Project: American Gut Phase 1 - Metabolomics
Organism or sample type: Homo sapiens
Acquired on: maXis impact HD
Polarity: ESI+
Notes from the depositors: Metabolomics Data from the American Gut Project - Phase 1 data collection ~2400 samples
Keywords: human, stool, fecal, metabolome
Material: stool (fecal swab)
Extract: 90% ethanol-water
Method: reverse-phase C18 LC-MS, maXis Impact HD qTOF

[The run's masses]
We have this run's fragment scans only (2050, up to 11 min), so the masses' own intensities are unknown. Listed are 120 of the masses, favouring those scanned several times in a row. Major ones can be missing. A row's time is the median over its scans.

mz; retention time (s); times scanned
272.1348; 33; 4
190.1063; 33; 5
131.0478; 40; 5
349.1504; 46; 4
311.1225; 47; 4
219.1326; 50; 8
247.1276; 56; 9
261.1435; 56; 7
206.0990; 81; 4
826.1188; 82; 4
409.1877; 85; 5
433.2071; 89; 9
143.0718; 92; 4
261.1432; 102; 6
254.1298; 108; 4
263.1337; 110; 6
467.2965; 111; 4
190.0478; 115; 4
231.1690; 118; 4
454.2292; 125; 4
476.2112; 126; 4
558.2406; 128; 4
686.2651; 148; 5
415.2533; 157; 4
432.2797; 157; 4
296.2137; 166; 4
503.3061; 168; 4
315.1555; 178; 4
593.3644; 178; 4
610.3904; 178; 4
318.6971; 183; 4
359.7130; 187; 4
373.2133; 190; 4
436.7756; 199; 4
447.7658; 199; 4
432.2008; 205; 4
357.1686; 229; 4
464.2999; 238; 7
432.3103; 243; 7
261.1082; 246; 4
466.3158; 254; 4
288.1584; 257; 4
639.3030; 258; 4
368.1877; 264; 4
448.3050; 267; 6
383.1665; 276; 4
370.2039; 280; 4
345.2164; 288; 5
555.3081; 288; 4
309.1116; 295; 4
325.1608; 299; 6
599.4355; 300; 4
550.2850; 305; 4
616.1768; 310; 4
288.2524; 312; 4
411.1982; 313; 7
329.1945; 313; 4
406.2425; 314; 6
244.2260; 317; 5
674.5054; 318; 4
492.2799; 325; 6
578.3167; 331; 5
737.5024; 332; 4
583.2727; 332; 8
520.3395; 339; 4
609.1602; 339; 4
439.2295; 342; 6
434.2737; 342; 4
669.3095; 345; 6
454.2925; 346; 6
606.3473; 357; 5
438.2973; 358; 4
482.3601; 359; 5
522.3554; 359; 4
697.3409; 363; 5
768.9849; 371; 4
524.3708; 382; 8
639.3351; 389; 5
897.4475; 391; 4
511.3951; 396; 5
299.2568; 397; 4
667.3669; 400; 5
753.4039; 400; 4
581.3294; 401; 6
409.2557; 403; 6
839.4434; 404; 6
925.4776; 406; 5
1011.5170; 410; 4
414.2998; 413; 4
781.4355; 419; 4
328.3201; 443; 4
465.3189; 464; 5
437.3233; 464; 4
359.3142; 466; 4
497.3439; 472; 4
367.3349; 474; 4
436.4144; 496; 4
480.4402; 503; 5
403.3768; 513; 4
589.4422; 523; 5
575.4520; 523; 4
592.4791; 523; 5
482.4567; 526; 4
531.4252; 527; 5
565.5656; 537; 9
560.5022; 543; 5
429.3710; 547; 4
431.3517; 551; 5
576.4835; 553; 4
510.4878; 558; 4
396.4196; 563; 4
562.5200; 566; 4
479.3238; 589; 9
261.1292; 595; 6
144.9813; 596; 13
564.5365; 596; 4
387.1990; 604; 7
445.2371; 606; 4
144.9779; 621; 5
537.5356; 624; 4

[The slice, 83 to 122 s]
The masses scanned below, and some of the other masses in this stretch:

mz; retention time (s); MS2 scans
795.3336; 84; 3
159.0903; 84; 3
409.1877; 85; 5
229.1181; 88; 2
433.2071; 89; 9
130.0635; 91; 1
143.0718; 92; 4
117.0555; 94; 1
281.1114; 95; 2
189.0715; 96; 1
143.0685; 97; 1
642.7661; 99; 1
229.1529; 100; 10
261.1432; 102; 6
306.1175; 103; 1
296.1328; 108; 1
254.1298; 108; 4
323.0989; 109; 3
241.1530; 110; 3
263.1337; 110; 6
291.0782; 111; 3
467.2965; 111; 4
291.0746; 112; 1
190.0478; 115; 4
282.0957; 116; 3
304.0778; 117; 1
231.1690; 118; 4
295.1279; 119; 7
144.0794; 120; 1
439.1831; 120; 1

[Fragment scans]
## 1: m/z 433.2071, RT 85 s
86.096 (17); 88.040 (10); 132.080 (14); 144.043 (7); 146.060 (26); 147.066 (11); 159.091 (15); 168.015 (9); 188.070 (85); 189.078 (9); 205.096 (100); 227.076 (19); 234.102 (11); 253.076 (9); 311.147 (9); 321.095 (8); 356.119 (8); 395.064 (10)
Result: Tentative composition C21H29N4O6+. Estimated probability 0.51.
Annotated peaks: m/z 86.096 C5H12N+ | m/z 88.040 C3H6NO2+ | m/z 132.080 C9H10N+ | m/z 144.043 C9H6NO+ | m/z 159.091 C10H11N2+ | m/z 188.070 C11H10NO2+ | m/z 205.096 C11H13N2O2+ | m/z 227.076 C8H11N4O4+ | m/z 356.119 C18H18N3O5+
Structure candidates for C21H28N4O6 [M+H]+, most likely first: 0.07 CCC(C)C(NC(=O)C(N)CC(=O)O)C(=O)NC(Cc1c[nH]c2ccccc12)C(=O)O | 0.05 CC(C)CC(NC(=O)C(N)CC(=O)O)C(=O)NC(Cc1c[nH]c2ccccc12)C(=O)O | 0.04 CC(C)CC(N)C(=O)NC(CC(=O)O)C(=O)NC(Cc1c[nH]c2ccccc12)C(=O)O | 0.03 CC(C)C(N)C(=O)NC(CCC(=O)O)C(=O)NC(Cc1c[nH]c2ccccc12)C(=O)O | 0.81 not listed

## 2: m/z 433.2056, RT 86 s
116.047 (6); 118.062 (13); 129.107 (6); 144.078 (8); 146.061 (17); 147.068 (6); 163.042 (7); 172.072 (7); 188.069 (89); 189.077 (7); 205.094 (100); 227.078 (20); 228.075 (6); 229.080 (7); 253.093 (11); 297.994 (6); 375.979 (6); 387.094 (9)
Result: Likely formula C21H28N4O6 ([M+H]+, ion C21H29N4O6+). A better scan would help confirm this. Estimated probability 0.91.
Annotated peaks: m/z 116.047 C8H6N+ | m/z 188.069 C11H10NO2+ | m/z 205.094 C11H13N2O2+ | m/z 227.078 C13H11N2O2+ | m/z 228.075 C12H10N3O2+ | m/z 229.080 C9H13N2O5+

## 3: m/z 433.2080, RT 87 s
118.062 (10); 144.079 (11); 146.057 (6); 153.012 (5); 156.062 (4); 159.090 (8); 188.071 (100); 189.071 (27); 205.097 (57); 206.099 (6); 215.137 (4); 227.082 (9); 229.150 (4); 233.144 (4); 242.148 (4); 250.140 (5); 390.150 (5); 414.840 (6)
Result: Likely formula C21H28N4O6 ([M+H]+, ion C21H29N4O6+).

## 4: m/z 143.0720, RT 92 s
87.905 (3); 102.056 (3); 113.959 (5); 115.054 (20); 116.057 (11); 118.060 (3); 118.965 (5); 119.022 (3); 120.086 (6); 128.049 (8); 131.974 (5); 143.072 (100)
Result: Fragments with one fitting formula: 128.049 C9H6N+, 115.054 C9H7+.

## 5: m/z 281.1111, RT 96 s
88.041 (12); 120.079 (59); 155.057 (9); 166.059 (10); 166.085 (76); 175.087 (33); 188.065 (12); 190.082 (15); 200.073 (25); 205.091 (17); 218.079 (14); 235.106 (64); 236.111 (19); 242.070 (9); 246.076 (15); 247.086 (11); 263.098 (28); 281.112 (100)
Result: Asp-Phe, NC(CC(=O)O)C(=O)NC(Cc1ccccc1)C(=O)O or a close isomer (C13H16N2O5, [M+H]+). Estimated probability 1.00.
Annotated peaks: m/z 120.079 C8H10N+ | m/z 166.085 C9H12NO2+ | m/z 175.087 C10H11N2O+ | m/z 218.079 C12H12NO3+ (loss of CH5NO2) | m/z 235.106 C12H15N2O3+ (loss of CH2O2) | m/z 246.076 C13H12NO4+ (loss of H2O + NH3) | m/z 281.112 C13H17N2O5+ (precursor)

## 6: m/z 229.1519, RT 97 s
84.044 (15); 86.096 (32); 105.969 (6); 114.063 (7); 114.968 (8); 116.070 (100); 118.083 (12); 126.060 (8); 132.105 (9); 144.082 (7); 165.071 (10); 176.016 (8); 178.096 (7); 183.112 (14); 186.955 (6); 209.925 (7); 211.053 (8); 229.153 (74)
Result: Fragments with one fitting formula: 116.070 C5H10NO2+, 86.096 C5H12N+. Commonly read as 86.096 (leucine or isoleucine immonium), though other structures fit.

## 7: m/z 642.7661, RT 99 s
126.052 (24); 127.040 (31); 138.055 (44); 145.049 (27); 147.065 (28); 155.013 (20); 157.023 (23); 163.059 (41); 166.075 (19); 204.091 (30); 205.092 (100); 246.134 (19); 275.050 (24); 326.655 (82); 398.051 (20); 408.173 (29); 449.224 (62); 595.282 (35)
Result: Fragments with one fitting formula: 138.055 C7H8NO2+.

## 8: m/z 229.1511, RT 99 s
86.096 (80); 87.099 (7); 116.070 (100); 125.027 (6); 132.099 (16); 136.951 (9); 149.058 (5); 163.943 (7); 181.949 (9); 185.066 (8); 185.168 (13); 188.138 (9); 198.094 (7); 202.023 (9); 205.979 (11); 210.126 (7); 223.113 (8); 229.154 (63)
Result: Fragments with one fitting formula: 86.096 C5H12N+. Commonly read as 86.096 (leucine or isoleucine immonium), though other structures fit.

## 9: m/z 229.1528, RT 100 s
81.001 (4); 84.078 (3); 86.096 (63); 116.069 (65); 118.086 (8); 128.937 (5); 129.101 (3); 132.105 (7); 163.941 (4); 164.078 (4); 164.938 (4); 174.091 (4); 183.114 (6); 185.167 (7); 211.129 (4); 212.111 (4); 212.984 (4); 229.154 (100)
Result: Likely formula C11H20N2O3 ([M+H]+, ion C11H21N2O3+). A better scan would help confirm this. Estimated probability 0.82.
Annotated peaks: m/z 86.096 C5H12N+ | m/z 116.069 C5H10NO2+ | m/z 118.086 C5H12NO2+ | m/z 129.101 C6H13N2O+ | m/z 229.154 C11H21N2O3+ (precursor)
Structure candidates for C11H20N2O3 [M+H]+, most likely first: 0.13 H-Ile-Pro-OH, CCC(C)C(N)C(=O)N1CCCC1C(=O)O | 0.06 Leucylproline, CC(C)CC(N)C(=O)N1CCCC1C(=O)O | 0.81 not listed

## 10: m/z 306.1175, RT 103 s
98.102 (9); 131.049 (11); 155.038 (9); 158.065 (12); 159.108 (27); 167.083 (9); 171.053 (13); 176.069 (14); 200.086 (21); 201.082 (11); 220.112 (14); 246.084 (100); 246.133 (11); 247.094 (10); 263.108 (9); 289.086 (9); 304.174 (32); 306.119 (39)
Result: Unknown.

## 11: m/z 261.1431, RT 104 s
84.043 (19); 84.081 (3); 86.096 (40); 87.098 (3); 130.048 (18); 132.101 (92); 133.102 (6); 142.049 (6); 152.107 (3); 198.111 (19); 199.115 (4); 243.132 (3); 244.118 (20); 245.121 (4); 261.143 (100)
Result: [M+H]+ of gamma-Glutamylleucine (C11H20N2O5); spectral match. CC(C)CC(N=C(O)CCC(N)C(=O)O)C(=O)O A positional isomer or stereoisomer could give the same spectrum.
Annotated peaks: m/z 84.043 C4H6NO+ | m/z 86.096 C5H12N+ | m/z 130.048 C5H8NO3+ | m/z 132.101 C6H14NO2+ | m/z 142.049 C6H8NO3+ | m/z 198.111 C10H16NO3+ (loss of CH5NO2) | m/z 243.132 C11H19N2O4+ (loss of H2O) | m/z 261.143 C11H21N2O5+ (precursor)

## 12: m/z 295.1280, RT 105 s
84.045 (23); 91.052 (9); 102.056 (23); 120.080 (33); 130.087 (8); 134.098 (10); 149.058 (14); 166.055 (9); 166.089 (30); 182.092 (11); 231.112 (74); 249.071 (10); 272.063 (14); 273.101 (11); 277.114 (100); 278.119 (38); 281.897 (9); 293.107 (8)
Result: Likely formula C14H18N2O5 ([M+H]+, ion C14H19N2O5+).

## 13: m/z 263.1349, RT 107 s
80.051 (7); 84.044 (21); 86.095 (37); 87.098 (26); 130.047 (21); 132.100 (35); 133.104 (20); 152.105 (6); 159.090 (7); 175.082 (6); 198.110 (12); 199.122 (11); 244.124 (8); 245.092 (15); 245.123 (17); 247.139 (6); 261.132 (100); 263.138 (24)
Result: Tentative composition C12H20N2NaO3+. Another ion of the same compound would help confirm this.

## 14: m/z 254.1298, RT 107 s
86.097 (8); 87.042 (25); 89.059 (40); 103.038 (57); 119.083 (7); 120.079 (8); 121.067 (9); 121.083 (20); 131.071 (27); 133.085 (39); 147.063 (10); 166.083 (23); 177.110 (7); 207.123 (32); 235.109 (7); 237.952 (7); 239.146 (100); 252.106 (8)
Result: Unassigned.

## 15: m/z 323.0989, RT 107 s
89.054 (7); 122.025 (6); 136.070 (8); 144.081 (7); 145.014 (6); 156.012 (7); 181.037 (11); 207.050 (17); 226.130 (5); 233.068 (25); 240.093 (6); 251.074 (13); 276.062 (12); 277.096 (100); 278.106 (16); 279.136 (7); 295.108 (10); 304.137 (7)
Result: Tentative composition C18H15N2O4+. A better scan would help confirm this. Estimated probability 0.59.
Annotated peaks: m/z 233.068 C15H9N2O+ (loss of C3H6O3) | m/z 276.062 C17H10NO3+ (loss of CH5NO) | m/z 277.096 C17H13N2O2+ (loss of CH2O2)

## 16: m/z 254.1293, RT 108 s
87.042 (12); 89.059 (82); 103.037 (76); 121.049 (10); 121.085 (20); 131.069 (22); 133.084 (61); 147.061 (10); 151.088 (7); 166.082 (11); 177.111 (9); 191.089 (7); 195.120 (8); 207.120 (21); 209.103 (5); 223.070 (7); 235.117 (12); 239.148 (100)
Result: Unassigned.

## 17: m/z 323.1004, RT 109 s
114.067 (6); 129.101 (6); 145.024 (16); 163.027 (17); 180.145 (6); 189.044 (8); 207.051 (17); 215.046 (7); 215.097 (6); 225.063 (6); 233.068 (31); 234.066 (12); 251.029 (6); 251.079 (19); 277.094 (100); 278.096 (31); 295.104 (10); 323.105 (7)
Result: Tentative composition C18H15N2O4+. A better scan would help confirm this. Estimated probability 0.65.
Annotated peaks: m/z 145.024 C4H5N2O4+ | m/z 225.063 C13H9N2O2+ (loss of C5H6O2) | m/z 233.068 C15H9N2O+ (loss of C3H6O3) | m/z 251.079 C15H11N2O2+ (loss of C3H4O2) | m/z 277.094 C17H13N2O2+ (loss of CH2O2) | m/z 295.104 C17H15N2O3+ (loss of CO)

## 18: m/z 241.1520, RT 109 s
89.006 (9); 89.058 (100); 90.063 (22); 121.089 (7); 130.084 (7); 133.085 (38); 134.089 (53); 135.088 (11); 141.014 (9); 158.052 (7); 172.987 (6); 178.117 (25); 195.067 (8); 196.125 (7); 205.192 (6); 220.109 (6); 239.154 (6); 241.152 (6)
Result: Tentative composition C12H21N2O3+. A better scan would help confirm this. Estimated probability 0.68.

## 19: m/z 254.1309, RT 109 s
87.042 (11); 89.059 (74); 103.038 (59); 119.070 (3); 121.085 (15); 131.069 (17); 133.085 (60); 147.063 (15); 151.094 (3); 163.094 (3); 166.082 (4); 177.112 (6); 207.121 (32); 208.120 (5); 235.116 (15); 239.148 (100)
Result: No annotation.

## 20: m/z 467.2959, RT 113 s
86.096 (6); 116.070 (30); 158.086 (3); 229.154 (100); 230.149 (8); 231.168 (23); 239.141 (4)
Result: Fragments with one fitting formula: 116.070 C5H10NO2+, 86.096 C5H12N+.

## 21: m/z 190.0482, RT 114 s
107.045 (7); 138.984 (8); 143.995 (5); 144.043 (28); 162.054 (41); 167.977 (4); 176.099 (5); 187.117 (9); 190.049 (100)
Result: Likely formula C10H7NO3 ([M+H]+, ion C10H8NO3+). A better scan would help confirm this. Estimated probability 0.88.
Annotated peaks: m/z 144.043 C9H6NO+ (loss of CH2O2) | m/z 162.054 C9H8NO2+ (loss of CO) | m/z 190.049 C10H8NO3+ (precursor)
Structure candidates for C10H7NO3 [M+H]+, most likely first: 0.23 Kynurenic acid, O=C(O)c1cc(=O)c2ccccc2[nH]1 | 0.06 8-hydroxy-2-quinolinecarboxylic acid, O=C(O)c1ccc2cccc(O)c2n1 | 0.71 not listed

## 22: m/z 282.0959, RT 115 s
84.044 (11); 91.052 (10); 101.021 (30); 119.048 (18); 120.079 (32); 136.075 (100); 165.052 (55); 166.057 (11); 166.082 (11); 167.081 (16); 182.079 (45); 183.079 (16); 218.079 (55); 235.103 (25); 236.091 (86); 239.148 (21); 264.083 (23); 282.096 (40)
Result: Likely O=C(O)CCC(=O)NC(Cc1ccc(O)cc1)C(=O)O (C13H15NO6, [M+H]+). Estimated probability 0.80. Likely class: Carboxylic acids and derivatives.
Annotated peaks: m/z 84.044 C4H6NO+ | m/z 101.021 C4H5O3+ | m/z 119.048 C8H7O+ | m/z 120.079 C8H10N+ phenylalanine immonium | m/z 136.075 C8H10NO+ tyrosine immonium | m/z 165.052 C9H9O3+ | m/z 182.079 C9H12NO3+ | m/z 218.079 C12H12NO3+ (loss of CH2O2 + H2O) | m/z 236.091 C12H14NO4+ (loss of CH2O2) | m/z 264.083 C13H14NO5+ (loss of H2O) | m/z 282.096 C13H16NO6+ (precursor)
Structure candidates for C13H15NO6 [M+H]+, most likely first: 0.80 O=C(O)CCC(=O)NC(Cc1ccc(O)cc1)C(=O)O | 0.20 not listed

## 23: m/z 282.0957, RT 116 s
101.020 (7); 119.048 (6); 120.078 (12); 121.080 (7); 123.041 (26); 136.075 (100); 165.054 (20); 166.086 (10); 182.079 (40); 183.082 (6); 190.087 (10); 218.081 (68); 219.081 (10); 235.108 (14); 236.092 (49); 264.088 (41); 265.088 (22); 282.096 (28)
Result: Likely O=C(O)CCC(=O)NC(Cc1ccc(O)cc1)C(=O)O (C13H15NO6, [M+H]+). Estimated probability 0.75. Likely class: Carboxylic acids and derivatives. A better scan would help confirm this.
Annotated peaks: m/z 119.048 C8H7O+ | m/z 136.075 C8H10NO+ tyrosine immonium | m/z 165.054 C9H9O3+ | m/z 166.086 C9H12NO2+ | m/z 182.079 C9H12NO3+ | m/z 218.081 C12H12NO3+ (loss of CH2O2 + H2O) | m/z 282.096 C13H16NO6+ (precursor)
Structure candidates for C13H15NO6 [M+H]+, most likely first: 0.75 O=C(O)CCC(=O)NC(Cc1ccc(O)cc1)C(=O)O | 0.25 not listed

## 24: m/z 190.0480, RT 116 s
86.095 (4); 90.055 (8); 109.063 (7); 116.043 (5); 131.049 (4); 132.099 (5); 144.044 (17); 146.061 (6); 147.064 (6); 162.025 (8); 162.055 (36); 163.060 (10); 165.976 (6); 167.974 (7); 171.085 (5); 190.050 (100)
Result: No confident match or formula.

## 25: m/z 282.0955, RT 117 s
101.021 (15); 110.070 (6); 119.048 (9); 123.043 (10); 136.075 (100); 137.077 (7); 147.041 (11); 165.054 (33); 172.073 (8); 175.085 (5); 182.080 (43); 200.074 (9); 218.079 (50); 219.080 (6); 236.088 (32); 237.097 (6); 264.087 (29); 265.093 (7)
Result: Likely O=C(O)CCC(=O)NC(Cc1ccc(O)cc1)C(=O)O (C13H15NO6, [M+H]+). Estimated probability 0.72.
Annotated peaks: m/z 119.048 C8H7O+ | m/z 123.043 C7H7O2+ | m/z 136.075 C8H10NO+ tyrosine immonium | m/z 165.054 C9H9O3+ | m/z 172.073 C11H10NO+ | m/z 182.080 C9H12NO3+ | m/z 218.079 C12H12NO3+ (loss of CH2O2 + H2O) | m/z 236.088 C12H14NO4+ (loss of CH2O2)
Structure candidates for C13H15NO6 [M+H]+, most likely first: 0.72 O=C(O)CCC(=O)NC(Cc1ccc(O)cc1)C(=O)O | 0.28 not listed

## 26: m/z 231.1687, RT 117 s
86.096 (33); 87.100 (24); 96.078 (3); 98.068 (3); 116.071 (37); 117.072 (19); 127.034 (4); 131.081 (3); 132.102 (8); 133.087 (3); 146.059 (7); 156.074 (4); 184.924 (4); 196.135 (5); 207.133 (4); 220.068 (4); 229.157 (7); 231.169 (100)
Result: Likely formula C11H22N2O3 ([M+H]+, ion C11H23N2O3+).

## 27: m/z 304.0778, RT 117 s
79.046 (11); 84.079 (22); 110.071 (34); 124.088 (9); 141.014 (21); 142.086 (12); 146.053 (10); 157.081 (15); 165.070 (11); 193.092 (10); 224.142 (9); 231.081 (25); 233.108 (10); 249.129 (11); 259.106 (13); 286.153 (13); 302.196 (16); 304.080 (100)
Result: Elutes with scan 22, and together they fit one molecule, C13H15NO6, as [M+H]+ there and [M+Na]+ here. Without that clue: Fragments with one fitting formula: 142.086 C7H12NO2+, 84.079 C5H10N+. Commonly read as 84.079 (lysine or pipecolate immonium), though other structures fit.

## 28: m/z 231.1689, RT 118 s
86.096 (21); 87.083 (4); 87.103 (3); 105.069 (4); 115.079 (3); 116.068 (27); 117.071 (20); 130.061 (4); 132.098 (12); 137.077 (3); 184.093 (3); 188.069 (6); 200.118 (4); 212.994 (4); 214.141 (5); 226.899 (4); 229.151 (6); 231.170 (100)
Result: Likely formula C11H22N2O3 ([M+H]+, ion C11H23N2O3+).

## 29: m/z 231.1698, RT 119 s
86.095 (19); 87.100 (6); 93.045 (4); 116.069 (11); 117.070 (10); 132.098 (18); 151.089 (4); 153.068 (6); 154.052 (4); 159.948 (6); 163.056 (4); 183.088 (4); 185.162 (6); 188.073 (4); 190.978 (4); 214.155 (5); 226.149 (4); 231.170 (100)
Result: Likely formula C11H22N2O3 ([M+H]+, ion C11H23N2O3+).

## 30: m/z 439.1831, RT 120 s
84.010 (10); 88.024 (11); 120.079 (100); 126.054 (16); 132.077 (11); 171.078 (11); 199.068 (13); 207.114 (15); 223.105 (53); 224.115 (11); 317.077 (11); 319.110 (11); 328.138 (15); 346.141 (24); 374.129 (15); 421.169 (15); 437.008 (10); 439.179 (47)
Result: Precursor loses H2O to 421.169.

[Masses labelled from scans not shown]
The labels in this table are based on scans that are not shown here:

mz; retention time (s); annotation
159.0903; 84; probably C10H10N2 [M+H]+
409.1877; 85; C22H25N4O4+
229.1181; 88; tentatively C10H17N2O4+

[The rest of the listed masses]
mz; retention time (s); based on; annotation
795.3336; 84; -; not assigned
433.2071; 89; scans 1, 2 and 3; probably C21H28N4O6 [M+H]+
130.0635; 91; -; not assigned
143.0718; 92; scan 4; not assigned
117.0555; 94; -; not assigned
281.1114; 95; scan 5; Asp-Phe or an isomer, C13H16N2O5 [M+H]+
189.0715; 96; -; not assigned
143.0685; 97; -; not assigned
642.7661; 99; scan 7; not assigned
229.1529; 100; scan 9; probably C11H20N2O3 [M+H]+
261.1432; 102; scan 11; putatively gamma-Glutamylleucine or an isomer, C11H20N2O5 [M+H]+
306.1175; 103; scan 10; not assigned
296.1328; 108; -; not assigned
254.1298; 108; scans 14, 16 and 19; not assigned
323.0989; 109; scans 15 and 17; tentatively C18H15N2O4+
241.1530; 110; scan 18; tentatively C12H21N2O3+
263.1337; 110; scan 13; tentatively C12H20N2NaO3+
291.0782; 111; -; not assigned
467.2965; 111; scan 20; not assigned
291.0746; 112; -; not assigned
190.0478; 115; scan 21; probably C10H7NO3 [M+H]+
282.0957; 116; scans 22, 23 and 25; likely O=C(O)CCC(=O)NC(Cc1ccc(O)cc1)C(=O)O, C13H15NO6 [M+H]+
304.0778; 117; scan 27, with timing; probably [M+Na]+ of the molecule that gives 282.0957 (likely O=C(O)CCC(=O)NC(Cc1ccc(O)cc1)C(=O)O)
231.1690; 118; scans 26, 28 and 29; probably C11H22N2O3 [M+H]+
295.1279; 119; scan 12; probably C14H18N2O5 [M+H]+
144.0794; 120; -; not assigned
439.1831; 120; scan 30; not assigned

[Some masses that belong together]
- At 116 s, 2 masses probably come from one molecule, likely O=C(O)CCC(=O)NC(Cc1ccc(O)cc1)C(=O)O (C13H15NO6): 282.0957 [M+H]+ and 304.0778 [M+Na]+.